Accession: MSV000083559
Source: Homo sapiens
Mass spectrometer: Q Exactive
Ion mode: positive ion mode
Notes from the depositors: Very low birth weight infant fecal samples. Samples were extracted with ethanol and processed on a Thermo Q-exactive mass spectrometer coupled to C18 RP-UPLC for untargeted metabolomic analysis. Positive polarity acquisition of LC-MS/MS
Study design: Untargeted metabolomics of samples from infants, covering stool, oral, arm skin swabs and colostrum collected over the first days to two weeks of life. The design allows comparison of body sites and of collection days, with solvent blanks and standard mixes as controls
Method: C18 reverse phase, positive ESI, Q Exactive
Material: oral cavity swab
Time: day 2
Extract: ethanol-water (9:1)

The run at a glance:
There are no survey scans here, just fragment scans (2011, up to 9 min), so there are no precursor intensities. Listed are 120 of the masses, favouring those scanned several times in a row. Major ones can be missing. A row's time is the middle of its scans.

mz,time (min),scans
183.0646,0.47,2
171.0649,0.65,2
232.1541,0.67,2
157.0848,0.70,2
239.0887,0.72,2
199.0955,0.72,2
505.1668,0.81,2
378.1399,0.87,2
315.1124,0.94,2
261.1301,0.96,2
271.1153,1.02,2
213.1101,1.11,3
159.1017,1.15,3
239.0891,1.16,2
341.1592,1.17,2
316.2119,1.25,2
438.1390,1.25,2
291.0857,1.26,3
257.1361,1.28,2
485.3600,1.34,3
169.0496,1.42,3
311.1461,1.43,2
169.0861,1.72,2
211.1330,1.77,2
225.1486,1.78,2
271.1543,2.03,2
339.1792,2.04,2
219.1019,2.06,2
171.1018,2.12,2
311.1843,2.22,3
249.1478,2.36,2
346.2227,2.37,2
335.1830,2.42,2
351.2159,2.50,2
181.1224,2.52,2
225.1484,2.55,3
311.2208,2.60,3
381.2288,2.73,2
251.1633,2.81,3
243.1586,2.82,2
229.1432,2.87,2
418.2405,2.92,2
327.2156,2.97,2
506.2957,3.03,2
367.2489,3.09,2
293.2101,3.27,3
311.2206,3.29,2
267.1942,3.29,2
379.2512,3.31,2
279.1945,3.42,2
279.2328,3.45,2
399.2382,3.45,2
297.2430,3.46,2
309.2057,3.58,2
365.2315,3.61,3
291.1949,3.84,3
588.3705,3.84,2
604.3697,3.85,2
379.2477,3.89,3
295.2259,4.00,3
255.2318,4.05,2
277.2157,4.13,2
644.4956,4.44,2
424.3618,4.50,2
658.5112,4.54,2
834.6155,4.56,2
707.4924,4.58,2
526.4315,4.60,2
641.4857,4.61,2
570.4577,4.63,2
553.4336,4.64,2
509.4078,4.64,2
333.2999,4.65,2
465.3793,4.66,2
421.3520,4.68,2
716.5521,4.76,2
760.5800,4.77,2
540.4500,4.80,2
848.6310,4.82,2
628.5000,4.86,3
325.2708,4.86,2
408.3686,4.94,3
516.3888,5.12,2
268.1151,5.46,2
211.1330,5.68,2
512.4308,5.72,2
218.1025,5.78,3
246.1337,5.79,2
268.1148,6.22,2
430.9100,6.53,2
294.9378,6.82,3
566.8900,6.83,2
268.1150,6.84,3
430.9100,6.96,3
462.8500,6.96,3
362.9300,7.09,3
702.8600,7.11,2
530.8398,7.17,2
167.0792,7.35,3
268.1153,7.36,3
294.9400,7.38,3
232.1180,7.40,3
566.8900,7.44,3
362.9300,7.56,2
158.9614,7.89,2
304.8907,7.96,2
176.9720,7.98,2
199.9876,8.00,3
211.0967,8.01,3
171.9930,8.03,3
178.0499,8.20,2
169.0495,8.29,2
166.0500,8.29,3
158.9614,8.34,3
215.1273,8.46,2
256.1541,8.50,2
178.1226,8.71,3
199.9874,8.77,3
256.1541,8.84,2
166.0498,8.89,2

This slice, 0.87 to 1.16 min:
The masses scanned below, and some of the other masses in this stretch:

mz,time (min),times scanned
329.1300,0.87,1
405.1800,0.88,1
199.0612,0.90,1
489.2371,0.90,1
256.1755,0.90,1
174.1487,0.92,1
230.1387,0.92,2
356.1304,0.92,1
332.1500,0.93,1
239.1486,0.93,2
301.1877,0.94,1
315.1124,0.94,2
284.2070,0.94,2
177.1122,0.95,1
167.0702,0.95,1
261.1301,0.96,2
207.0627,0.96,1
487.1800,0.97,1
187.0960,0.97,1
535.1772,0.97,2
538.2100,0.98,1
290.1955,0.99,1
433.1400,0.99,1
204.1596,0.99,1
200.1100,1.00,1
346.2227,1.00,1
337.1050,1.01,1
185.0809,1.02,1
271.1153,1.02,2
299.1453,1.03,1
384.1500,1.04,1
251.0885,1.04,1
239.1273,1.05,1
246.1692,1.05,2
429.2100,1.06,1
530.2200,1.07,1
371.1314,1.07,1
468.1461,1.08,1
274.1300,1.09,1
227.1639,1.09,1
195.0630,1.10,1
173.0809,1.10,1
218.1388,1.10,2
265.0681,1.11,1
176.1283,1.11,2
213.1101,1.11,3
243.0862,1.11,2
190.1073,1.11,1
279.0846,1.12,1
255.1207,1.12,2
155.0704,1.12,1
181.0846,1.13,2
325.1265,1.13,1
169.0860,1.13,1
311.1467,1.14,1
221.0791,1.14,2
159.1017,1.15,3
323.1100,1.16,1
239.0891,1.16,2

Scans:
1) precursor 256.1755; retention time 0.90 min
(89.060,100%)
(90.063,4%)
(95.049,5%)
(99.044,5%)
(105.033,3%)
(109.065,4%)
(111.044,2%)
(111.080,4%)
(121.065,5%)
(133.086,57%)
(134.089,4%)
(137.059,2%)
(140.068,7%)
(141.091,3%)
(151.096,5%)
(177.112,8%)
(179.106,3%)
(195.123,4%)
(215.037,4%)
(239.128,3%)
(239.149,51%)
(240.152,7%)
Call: Tentatively pentaethylene glycol, OCCOCCOCCOCCOCCO (C10H22O6, [M+NH4]+).
Annotated peaks: m/z 239.149 C10H23O6+ | m/z 195.123 C8H19O5+ | m/z 177.112 C8H17O4+ | m/z 151.096 C6H15O4+ | m/z 133.086 C6H13O3+ | m/z 121.065 C8H9O+ | m/z 111.080 C7H11O+ | m/z 99.044 C5H7O2+ | m/z 95.049 C6H7O+ | m/z 89.060 C4H9O2+
Candidates for C10H22O6 [M+NH4]+, with the chance of each: pentaethylene glycol, OCCOCCOCCOCCOCCO 0.62 | none of these 0.38

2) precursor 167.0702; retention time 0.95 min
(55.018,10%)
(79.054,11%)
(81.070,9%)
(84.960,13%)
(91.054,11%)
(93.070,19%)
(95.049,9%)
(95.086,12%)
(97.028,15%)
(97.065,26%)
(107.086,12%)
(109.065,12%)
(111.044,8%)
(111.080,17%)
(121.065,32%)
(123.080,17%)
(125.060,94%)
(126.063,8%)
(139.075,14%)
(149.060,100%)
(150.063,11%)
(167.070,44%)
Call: The ion is C9H11O3+.
Annotated peaks: m/z 167.070 C9H11O3+ precursor | m/z 149.060 C9H9O2+ | m/z 139.075 C8H11O2+ | m/z 125.060 C7H9O2+ | m/z 121.065 C8H9O+ | m/z 111.080 C7H11O+ | m/z 111.044 C6H7O2+ | m/z 109.065 C7H9O+ | m/z 97.065 C6H9O+ | m/z 97.028 C5H5O2+ | m/z 95.086 C7H11+ | m/z 95.049 C6H7O+ | m/z 93.070 C7H9+ | m/z 91.054 C7H7+ | m/z 81.070 C6H9+ | m/z 79.054 C6H7+ | m/z 55.018 C3H3O+

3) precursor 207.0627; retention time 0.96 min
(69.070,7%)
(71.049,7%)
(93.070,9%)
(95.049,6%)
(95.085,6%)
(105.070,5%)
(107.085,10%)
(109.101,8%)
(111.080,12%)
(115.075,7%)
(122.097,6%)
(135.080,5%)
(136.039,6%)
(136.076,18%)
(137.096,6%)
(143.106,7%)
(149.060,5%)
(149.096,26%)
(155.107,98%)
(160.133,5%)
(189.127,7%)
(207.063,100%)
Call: Tentative composition C9H12NaO4+. Some main peaks are unassigned, so the spectrum may be mixed.

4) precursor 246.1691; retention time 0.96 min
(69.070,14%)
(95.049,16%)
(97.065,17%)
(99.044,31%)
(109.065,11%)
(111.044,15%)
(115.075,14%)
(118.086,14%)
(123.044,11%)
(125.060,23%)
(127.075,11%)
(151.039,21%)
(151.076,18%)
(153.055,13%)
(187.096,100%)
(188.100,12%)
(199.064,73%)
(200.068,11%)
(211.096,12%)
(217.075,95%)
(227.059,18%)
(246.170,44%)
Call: C12H24NO4+; most likely C12H24NO4 as [M]+. No structure assigned.
Annotated peaks: m/z 246.170 C12H24NO4+ precursor | m/z 187.096 C9H15O4+ | m/z 151.076 C9H11O2+ | m/z 127.075 C7H11O2+ | m/z 125.060 C7H9O2+ | m/z 123.044 C7H7O2+ | m/z 118.086 C5H12NO2+ | m/z 115.075 C6H11O2+ | m/z 111.044 C6H7O2+ | m/z 109.065 C7H9O+ | m/z 99.044 C5H7O2+ | m/z 97.065 C6H9O+ | m/z 95.049 C6H7O+ | m/z 69.070 C5H9+
Candidates for C12H24NO4 [M]+, with the chance of each: 2-(6-carboxyhexanoyloxy)ethyl-trimethylazanium, C[N+](C)(C)CCOC(=O)CCCCCC(=O)O (in silico) 0.12 | none of these 0.88

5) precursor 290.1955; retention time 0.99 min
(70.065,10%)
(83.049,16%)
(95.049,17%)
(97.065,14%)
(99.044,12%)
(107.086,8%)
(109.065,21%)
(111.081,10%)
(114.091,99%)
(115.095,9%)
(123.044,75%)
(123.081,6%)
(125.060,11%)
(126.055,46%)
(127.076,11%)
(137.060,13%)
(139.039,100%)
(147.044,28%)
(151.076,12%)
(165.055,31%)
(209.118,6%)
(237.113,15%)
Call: Tentative composition C14H28NO5+. This scan alone may not settle the call.
Annotated peaks: m/z 209.118 C12H17O3+ | m/z 151.076 C9H11O2+ | m/z 147.044 C9H7O2+ | m/z 139.039 C7H7O3+ | m/z 137.060 C8H9O2+ | m/z 127.076 C7H11O2+ | m/z 125.060 C7H9O2+ | m/z 123.044 C7H7O2+ | m/z 111.081 C7H11O+ | m/z 109.065 C7H9O+ | m/z 107.086 C8H11+ | m/z 99.044 C5H7O2+ | m/z 97.065 C6H9O+ | m/z 95.049 C6H7O+ | m/z 83.049 C5H7O+

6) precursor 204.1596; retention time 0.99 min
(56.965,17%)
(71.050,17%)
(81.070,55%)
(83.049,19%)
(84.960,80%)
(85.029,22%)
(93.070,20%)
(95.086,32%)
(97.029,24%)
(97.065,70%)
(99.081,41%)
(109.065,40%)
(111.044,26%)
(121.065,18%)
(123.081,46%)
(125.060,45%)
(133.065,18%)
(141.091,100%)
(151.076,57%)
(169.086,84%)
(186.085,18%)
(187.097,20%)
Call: C10H22NO3+; most likely C10H18O3 as [M+NH4]+. No structure assigned.
Annotated peaks: m/z 141.091 C8H13O2+ | m/z 111.044 C6H7O2+ | m/z 109.065 C7H9O+ | m/z 99.081 C6H11O+ | m/z 97.065 C6H9O+ | m/z 97.029 C5H5O2+ | m/z 95.086 C7H11+ | m/z 93.070 C7H9+ | m/z 85.029 C4H5O2+ | m/z 83.049 C5H7O+ | m/z 81.070 C6H9+ | m/z 71.050 C4H7O+

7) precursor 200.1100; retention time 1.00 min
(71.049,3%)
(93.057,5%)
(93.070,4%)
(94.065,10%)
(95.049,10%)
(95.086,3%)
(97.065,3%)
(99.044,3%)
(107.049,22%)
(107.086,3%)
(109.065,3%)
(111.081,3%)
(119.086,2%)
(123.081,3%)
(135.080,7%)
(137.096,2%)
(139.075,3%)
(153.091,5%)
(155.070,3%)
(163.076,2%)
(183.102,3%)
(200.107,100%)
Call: Candidate ion formulas, none certain: C10H18NOS+ 0.58. Assuming C10H18NOS+: fragment formulas: 137.096 C9H13O+, 119.086 C9H11+, 111.081 C7H11O+, 109.065 C7H9O+, 107.086 C8H11+, 107.049 C7H7O+, 97.065 C6H9O+, 95.086 C7H11+, 95.049 C6H7O+, 94.065 C6H8N+, 93.070 C7H9+, 71.049 C4H7O+. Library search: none.

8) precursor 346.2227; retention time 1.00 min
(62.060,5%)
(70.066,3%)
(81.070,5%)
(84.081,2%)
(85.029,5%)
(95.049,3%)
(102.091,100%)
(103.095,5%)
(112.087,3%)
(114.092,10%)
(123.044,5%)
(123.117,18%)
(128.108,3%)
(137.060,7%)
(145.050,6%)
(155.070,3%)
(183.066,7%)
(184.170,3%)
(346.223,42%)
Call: C17H32NO6+; most likely C17H31NO6 as [M+H]+. No structure assigned.
Annotated peaks: m/z 346.223 C17H32NO6+ precursor | m/z 183.066 C9H11O4+ | m/z 145.050 C6H9O4+ | m/z 137.060 C8H9O2+ | m/z 123.117 C9H15+ | m/z 123.044 C7H7O2+ | m/z 114.092 C6H12NO+ | m/z 102.091 C5H12NO+ | m/z 85.029 C4H5O2+ | m/z 81.070 C6H9+ | m/z 62.060 C2H8NO+
Candidates for C17H31NO6 [M+H]+, with the chance of each: CC1(C)CC(OC(=O)CCC(=O)OCCO)CC(C)(C)N1CCO (in silico) 0.16 | CC1(C)CC(OCCOC(=O)CCC(=O)O)CC(C)(C)N1CCO (in silico) 0.05 | none of these 0.79

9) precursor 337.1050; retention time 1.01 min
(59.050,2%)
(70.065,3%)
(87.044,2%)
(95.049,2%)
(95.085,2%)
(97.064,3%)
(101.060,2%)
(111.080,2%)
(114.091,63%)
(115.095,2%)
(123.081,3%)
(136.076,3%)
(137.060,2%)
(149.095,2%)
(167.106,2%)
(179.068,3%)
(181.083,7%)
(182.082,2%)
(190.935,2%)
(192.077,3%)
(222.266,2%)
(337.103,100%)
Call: Tentative composition C18H18NaO5+. This scan alone may not settle the call.

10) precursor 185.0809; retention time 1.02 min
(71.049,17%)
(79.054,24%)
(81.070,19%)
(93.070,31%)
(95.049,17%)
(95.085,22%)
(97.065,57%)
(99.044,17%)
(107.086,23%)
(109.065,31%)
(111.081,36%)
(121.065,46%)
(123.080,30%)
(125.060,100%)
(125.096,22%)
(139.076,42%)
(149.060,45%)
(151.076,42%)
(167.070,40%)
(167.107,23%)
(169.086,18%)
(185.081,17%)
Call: The ion is best explained as C9H13O4+.
Annotated peaks: m/z 185.081 C9H13O4+ precursor | m/z 167.070 C9H11O3+ | m/z 149.060 C9H9O2+ | m/z 139.076 C8H11O2+ | m/z 125.060 C7H9O2+ | m/z 121.065 C8H9O+ | m/z 111.081 C7H11O+ | m/z 109.065 C7H9O+ | m/z 107.086 C8H11+ | m/z 99.044 C5H7O2+ | m/z 97.065 C6H9O+ | m/z 95.085 C7H11+ | m/z 95.049 C6H7O+ | m/z 93.070 C7H9+ | m/z 81.070 C6H9+ | m/z 79.054 C6H7+ | m/z 71.049 C4H7O+

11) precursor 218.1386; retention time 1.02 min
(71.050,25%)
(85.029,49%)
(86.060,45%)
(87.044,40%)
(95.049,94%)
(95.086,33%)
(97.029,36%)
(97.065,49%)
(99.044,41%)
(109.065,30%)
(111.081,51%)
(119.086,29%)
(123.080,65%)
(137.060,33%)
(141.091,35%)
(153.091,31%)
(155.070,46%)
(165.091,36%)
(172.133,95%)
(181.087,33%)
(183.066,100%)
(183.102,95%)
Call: The ion is C10H20NO4+.
Annotated peaks: m/z 183.102 C10H15O3+ | m/z 172.133 C9H18NO2+ | m/z 165.091 C10H13O2+ | m/z 155.070 C8H11O3+ | m/z 153.091 C9H13O2+ | m/z 141.091 C8H13O2+ | m/z 137.060 C8H9O2+ | m/z 119.086 C9H11+ | m/z 111.081 C7H11O+ | m/z 109.065 C7H9O+ | m/z 99.044 C5H7O2+ | m/z 97.065 C6H9O+ | m/z 97.029 C5H5O2+ | m/z 95.086 C7H11+ | m/z 95.049 C6H7O+ | m/z 87.044 C4H7O2+ | m/z 86.060 C4H8NO+ | m/z 85.029 C4H5O2+ | m/z 71.050 C4H7O+

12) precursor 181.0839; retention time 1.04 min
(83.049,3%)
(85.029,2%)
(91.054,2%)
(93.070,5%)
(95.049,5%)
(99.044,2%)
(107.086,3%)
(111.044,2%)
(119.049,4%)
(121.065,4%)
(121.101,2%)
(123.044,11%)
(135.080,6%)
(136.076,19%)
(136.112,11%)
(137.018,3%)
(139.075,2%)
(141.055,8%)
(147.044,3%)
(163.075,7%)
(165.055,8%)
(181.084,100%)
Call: Tentative composition C8H14NaO3+. This scan alone may not settle the call.

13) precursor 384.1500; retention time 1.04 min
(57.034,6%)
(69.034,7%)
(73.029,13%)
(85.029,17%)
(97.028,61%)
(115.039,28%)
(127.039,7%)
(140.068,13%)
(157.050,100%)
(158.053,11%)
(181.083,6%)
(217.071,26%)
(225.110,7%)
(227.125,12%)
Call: C14H26NO11+; most likely C14H22O11 as [M+NH4]+. No structure assigned. Class: Organooxygen compounds.
Annotated peaks: m/z 217.071 C9H13O6+ | m/z 157.050 C7H9O4+ | m/z 127.039 C6H7O3+ | m/z 115.039 C5H7O3+ | m/z 97.028 C5H5O2+ | m/z 85.029 C4H5O2+ | m/z 73.029 C3H5O2+ | m/z 69.034 C4H5O+ | m/z 57.034 C3H5O+

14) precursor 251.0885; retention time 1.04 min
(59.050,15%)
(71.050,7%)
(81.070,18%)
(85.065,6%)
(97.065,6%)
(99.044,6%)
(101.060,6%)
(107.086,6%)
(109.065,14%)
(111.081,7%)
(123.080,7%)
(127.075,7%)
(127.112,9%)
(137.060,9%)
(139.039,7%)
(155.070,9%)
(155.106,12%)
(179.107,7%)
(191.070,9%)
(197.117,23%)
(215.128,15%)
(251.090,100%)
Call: Tentative composition C11H16NaO5+.
Annotated peaks: m/z 251.090 C11H16NaO5+ precursor | m/z 191.070 C11H11O3+ | m/z 155.106 C9H15O2+ | m/z 155.070 C8H11O3+ | m/z 139.039 C7H7O3+ | m/z 137.060 C8H9O2+ | m/z 127.112 C8H15O+ | m/z 127.075 C7H11O2+ | m/z 111.081 C7H11O+ | m/z 109.065 C7H9O+ | m/z 107.086 C8H11+ | m/z 101.060 C5H9O2+ | m/z 99.044 C5H7O2+ | m/z 97.065 C6H9O+ | m/z 85.065 C5H9O+ | m/z 81.070 C6H9+ | m/z 71.050 C4H7O+ | m/z 59.050 C3H7O+

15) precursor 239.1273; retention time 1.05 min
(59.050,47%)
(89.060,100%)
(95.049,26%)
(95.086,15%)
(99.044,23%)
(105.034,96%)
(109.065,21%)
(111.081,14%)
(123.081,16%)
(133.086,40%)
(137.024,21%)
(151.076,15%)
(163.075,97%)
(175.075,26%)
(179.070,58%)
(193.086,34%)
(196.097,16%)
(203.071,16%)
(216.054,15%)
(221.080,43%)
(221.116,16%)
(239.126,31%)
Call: Mass differences fit H2O to 221.116, C2H6O to 193.086. Low-mass fragments fit 95.086 C7H11+, 89.060 C4H9O2+, 59.050 C3H7O+. Often a marker: 89.060 (polyethylene glycol unit); isomers are possible. No confident formula. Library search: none.

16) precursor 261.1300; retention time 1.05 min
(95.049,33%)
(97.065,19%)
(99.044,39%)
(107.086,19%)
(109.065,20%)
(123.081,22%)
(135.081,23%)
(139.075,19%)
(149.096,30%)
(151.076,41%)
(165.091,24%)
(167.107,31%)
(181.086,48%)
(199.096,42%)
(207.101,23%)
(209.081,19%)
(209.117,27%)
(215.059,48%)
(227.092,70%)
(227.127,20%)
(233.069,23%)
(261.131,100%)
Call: Comes out with scan 1, and the two masses fit one molecule, C10H22O6, as [M+NH4]+ there and [M+Na]+ here. The ion is then C10H22NaO6+.
Annotated peaks: m/z 261.131 C10H22NaO6+ precursor | m/z 167.107 C10H15O2+ | m/z 165.091 C10H13O2+ | m/z 151.076 C9H11O2+ | m/z 139.075 C8H11O2+ | m/z 109.065 C7H9O+ | m/z 107.086 C8H11+ | m/z 99.044 C5H7O2+ | m/z 97.065 C6H9O+ | m/z 95.049 C6H7O+

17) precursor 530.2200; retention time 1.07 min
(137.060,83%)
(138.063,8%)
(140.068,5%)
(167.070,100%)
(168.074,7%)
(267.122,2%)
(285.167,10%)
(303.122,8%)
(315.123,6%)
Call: C24H36NO12+; most likely C24H32O12 as [M+NH4]+. No structure assigned.
Annotated peaks: m/z 303.122 C17H19O5+ | m/z 167.070 C9H11O3+ | m/z 137.060 C8H9O2+

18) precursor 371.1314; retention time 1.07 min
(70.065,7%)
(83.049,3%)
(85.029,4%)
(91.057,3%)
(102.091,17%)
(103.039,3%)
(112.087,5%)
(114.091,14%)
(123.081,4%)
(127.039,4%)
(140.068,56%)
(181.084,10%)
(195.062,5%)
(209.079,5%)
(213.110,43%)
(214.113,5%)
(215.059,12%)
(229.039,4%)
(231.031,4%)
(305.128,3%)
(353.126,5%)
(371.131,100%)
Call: Low-mass fragments fit 103.039 C4H7O3+, 85.029 C4H5O2+, 70.065 C4H8N+. No confident formula. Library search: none.

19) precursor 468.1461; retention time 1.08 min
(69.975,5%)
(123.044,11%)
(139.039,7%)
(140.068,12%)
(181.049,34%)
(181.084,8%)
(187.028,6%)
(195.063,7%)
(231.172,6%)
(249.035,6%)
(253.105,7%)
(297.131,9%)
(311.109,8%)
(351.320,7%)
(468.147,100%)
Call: Tentative composition C21H26NO11+. This scan alone may not settle the call.

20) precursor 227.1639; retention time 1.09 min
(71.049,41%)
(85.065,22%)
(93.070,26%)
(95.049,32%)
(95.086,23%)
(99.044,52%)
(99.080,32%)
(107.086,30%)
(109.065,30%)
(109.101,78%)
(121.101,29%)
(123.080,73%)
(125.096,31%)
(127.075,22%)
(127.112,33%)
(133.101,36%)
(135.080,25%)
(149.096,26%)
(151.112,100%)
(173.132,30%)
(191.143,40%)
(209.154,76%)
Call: C13H23O3+; most likely C13H22O3 as [M+H]+. No structure assigned.
Annotated peaks: m/z 209.154 C13H21O2+ | m/z 191.143 C13H19O+ | m/z 173.132 C13H17+ | m/z 151.112 C10H15O+ | m/z 149.096 C10H13O+ | m/z 133.101 C10H13+ | m/z 127.112 C8H15O+ | m/z 127.075 C7H11O2+ | m/z 109.101 C8H13+ | m/z 109.065 C7H9O+ | m/z 107.086 C8H11+ | m/z 99.080 C6H11O+ | m/z 99.044 C5H7O2+ | m/z 95.086 C7H11+ | m/z 95.049 C6H7O+ | m/z 93.070 C7H9+ | m/z 85.065 C5H9O+ | m/z 71.049 C4H7O+

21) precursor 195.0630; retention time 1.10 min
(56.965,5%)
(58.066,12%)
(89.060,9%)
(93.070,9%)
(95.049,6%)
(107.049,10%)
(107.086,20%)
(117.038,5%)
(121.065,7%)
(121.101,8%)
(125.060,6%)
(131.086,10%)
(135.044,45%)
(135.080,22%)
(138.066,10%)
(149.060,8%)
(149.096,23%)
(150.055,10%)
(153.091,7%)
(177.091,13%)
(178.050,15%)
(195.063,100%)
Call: Tentative composition C8H12NaO4+. This scan alone may not settle the call.

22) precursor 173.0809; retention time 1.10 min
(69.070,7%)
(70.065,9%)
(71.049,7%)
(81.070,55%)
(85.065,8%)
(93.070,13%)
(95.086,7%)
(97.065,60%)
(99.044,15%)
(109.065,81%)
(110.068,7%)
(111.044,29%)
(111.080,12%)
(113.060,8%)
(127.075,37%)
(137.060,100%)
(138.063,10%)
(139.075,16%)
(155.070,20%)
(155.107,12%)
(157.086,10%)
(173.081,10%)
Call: The ion is C8H13O4+.
Annotated peaks: m/z 173.081 C8H13O4+ precursor | m/z 155.070 C8H11O3+ | m/z 137.060 C8H9O2+ | m/z 127.075 C7H11O2+ | m/z 113.060 C6H9O2+ | m/z 111.080 C7H11O+ | m/z 111.044 C6H7O2+ | m/z 109.065 C7H9O+ | m/z 99.044 C5H7O2+ | m/z 97.065 C6H9O+ | m/z 95.086 C7H11+ | m/z 93.070 C7H9+ | m/z 85.065 C5H9O+ | m/z 81.070 C6H9+ | m/z 71.049 C4H7O+ | m/z 69.070 C5H9+

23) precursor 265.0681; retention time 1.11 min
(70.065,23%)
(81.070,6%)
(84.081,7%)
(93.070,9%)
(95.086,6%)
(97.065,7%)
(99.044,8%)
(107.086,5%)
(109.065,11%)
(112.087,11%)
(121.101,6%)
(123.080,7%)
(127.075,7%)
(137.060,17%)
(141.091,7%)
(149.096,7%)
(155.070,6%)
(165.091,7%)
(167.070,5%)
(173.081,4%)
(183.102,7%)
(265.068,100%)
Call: Low-mass fragments fit 107.086 C8H11+, 95.086 C7H11+, 93.070 C7H9+, 84.081 C5H10N+, 81.070 C6H9+, 70.065 C4H8N+. Often a marker: 84.081 (lysine or pipecolate immonium), 70.065 (proline immonium); isomers are possible. No confident formula. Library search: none.

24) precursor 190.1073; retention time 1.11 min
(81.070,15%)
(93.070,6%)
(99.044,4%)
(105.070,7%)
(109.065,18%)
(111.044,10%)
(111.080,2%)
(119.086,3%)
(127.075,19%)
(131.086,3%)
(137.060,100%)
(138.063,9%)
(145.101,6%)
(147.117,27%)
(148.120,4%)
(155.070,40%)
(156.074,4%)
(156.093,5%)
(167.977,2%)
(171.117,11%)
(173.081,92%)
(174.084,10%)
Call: C8H16NO4+; most likely C8H12O4 as [M+NH4]+. No structure assigned.
Annotated peaks: m/z 173.081 C8H13O4+ | m/z 155.070 C8H11O3+ | m/z 137.060 C8H9O2+ | m/z 127.075 C7H11O2+ | m/z 111.044 C6H7O2+ | m/z 109.065 C7H9O+ | m/z 99.044 C5H7O2+ | m/z 93.070 C7H9+ | m/z 81.070 C6H9+

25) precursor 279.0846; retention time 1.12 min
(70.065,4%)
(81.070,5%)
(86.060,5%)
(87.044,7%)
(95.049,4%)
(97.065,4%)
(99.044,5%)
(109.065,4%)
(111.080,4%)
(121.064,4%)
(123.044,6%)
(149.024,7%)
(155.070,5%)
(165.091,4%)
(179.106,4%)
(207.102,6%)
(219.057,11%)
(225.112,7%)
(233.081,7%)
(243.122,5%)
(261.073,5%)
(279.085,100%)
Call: Mass differences fit H2O to 261.073, CH2O2 to 233.081. Low-mass fragments fit 87.044 C4H7O2+, 86.060 C4H8NO+, 81.070 C6H9+, 70.065 C4H8N+. Often a marker: 70.065 (proline immonium); isomers are possible. No confident formula. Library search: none.

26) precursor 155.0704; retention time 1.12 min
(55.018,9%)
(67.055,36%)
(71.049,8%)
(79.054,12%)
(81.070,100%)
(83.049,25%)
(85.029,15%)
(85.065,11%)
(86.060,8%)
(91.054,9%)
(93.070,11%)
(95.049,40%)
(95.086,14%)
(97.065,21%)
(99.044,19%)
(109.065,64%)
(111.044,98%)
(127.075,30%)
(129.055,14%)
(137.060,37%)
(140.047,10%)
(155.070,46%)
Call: Comes out with scan 24, and the two masses fit one molecule, C8H12O4, as [M+NH4]+ there and [M+H-H2O]+ here. The ion is then C8H11O3+.
Annotated peaks: m/z 155.070 C8H11O3+ precursor | m/z 140.047 C7H8O3+• | m/z 137.060 C8H9O2+ | m/z 129.055 C6H9O3+ | m/z 127.075 C7H11O2+ | m/z 111.044 C6H7O2+ | m/z 109.065 C7H9O+ | m/z 99.044 C5H7O2+ | m/z 97.065 C6H9O+ | m/z 95.049 C6H7O+ | m/z 93.070 C7H9+ | m/z 91.054 C7H7+ | m/z 85.065 C5H9O+ | m/z 85.029 C4H5O2+ | m/z 83.049 C5H7O+ | m/z 81.070 C6H9+ | m/z 79.054 C6H7+ | m/z 71.049 C4H7O+ | m/z 67.055 C5H7+ | m/z 55.018 C3H3O+

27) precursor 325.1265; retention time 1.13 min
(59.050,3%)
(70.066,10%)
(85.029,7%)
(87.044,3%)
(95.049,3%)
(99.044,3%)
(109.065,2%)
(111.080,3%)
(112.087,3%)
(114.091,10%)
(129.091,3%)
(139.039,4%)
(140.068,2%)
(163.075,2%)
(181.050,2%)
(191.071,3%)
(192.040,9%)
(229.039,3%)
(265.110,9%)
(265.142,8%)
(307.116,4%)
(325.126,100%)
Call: Mass differences fit H2O to 307.116, C6H10O5 to 163.075. Low-mass fragments fit 87.044 C4H7O2+, 85.029 C4H5O2+, 70.066 C4H8N+, 59.050 C3H7O+. Often a marker: 70.066 (proline immonium); isomers are possible. No confident formula. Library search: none.

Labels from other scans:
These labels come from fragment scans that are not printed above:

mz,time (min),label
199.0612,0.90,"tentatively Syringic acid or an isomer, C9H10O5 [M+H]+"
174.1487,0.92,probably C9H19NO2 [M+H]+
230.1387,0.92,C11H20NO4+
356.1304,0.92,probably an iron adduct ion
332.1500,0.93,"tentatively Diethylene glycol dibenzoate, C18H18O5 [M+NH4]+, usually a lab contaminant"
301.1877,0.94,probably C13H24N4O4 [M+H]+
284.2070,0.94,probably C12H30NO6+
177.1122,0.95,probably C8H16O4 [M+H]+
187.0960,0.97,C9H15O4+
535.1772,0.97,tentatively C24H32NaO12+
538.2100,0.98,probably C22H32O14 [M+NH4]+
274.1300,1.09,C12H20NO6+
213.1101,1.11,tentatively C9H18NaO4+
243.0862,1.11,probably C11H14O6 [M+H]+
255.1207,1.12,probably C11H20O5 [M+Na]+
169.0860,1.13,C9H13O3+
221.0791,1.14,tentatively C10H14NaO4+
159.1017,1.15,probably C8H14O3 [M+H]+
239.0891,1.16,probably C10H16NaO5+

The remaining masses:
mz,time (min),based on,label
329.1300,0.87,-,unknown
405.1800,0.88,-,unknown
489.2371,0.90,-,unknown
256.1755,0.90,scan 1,"tentatively pentaethylene glycol, C10H22O6 [M+NH4]+, usually a lab contaminant"
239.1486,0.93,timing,"probably [M+H]+ of the molecule that gives 256.1755 (tentatively pentaethylene glycol), usually a lab contaminant"
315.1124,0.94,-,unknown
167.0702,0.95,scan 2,C9H11O3+
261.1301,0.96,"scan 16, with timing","probably [M+Na]+ of the molecule that gives 256.1755 (tentatively pentaethylene glycol), usually a lab contaminant"
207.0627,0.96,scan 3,tentatively C9H12NaO4+ (the spectrum may be mixed)
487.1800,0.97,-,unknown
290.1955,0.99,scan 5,tentatively C14H28NO5+
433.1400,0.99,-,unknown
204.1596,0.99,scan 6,probably C10H18O3 [M+NH4]+
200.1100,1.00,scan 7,unknown
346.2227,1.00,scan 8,probably C17H31NO6 [M+H]+
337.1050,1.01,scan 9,tentatively C18H18NaO5+
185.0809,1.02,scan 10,C9H13O4+
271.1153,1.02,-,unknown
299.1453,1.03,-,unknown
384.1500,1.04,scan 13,probably C14H22O11 [M+NH4]+
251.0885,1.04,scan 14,tentatively C11H16NaO5+
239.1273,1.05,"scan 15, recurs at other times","unknown (perhaps background, or a peak's tail)"
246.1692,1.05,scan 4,probably C12H24NO4 [M]+
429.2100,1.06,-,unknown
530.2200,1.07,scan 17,probably C24H32O12 [M+NH4]+
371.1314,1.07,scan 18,unknown
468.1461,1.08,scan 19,tentatively C21H26NO11+
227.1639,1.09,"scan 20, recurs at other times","probably C13H22O3 [M+H]+ (perhaps background, or a peak's tail)"
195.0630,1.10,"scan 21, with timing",probably [M+Na]+ of the molecule that gives 190.1073 (C8H12O4)
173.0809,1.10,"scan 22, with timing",probably [M+H]+ of the molecule that gives 190.1073 (C8H12O4)
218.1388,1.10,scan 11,C10H20NO4+
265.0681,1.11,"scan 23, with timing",probably [M+Na]+ of the molecule that gives 243.0862 (C11H14O6)
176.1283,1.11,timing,probably [M+NH4]+ of the molecule that gives 159.1017 (C8H14O3)
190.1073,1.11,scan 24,probably C8H12O4 [M+NH4]+
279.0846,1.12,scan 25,unknown
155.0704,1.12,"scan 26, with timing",probably [M+H-H2O]+ of the molecule that gives 190.1073 (C8H12O4)
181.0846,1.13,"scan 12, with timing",probably [M+Na]+ of the molecule that gives 159.1017 (C8H14O3)
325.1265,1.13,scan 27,unknown
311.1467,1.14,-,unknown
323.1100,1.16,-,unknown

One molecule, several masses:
- At 0.90 min, 3 masses probably come from one molecule, tentatively pentaethylene glycol (C10H22O6), usually a lab contaminant: 256.1755 [M+NH4]+, 239.1486 [M+H]+ and 261.1301 [M+Na]+.
- At 1.11 min, 2 masses probably come from one molecule, C11H14O6: 243.0862 [M+H]+ and 265.0681 [M+Na]+.
- At 1.11 min, 4 masses probably come from one molecule, C8H12O4: 190.1073 [M+NH4]+, 173.0809 [M+H]+, 195.0630 [M+Na]+ and 155.0704 [M+H-H2O]+.
- At 1.15 min, 3 masses probably come from one molecule, C8H14O3: 159.1017 [M+H]+, 181.0846 [M+Na]+ and 176.1283 [M+NH4]+.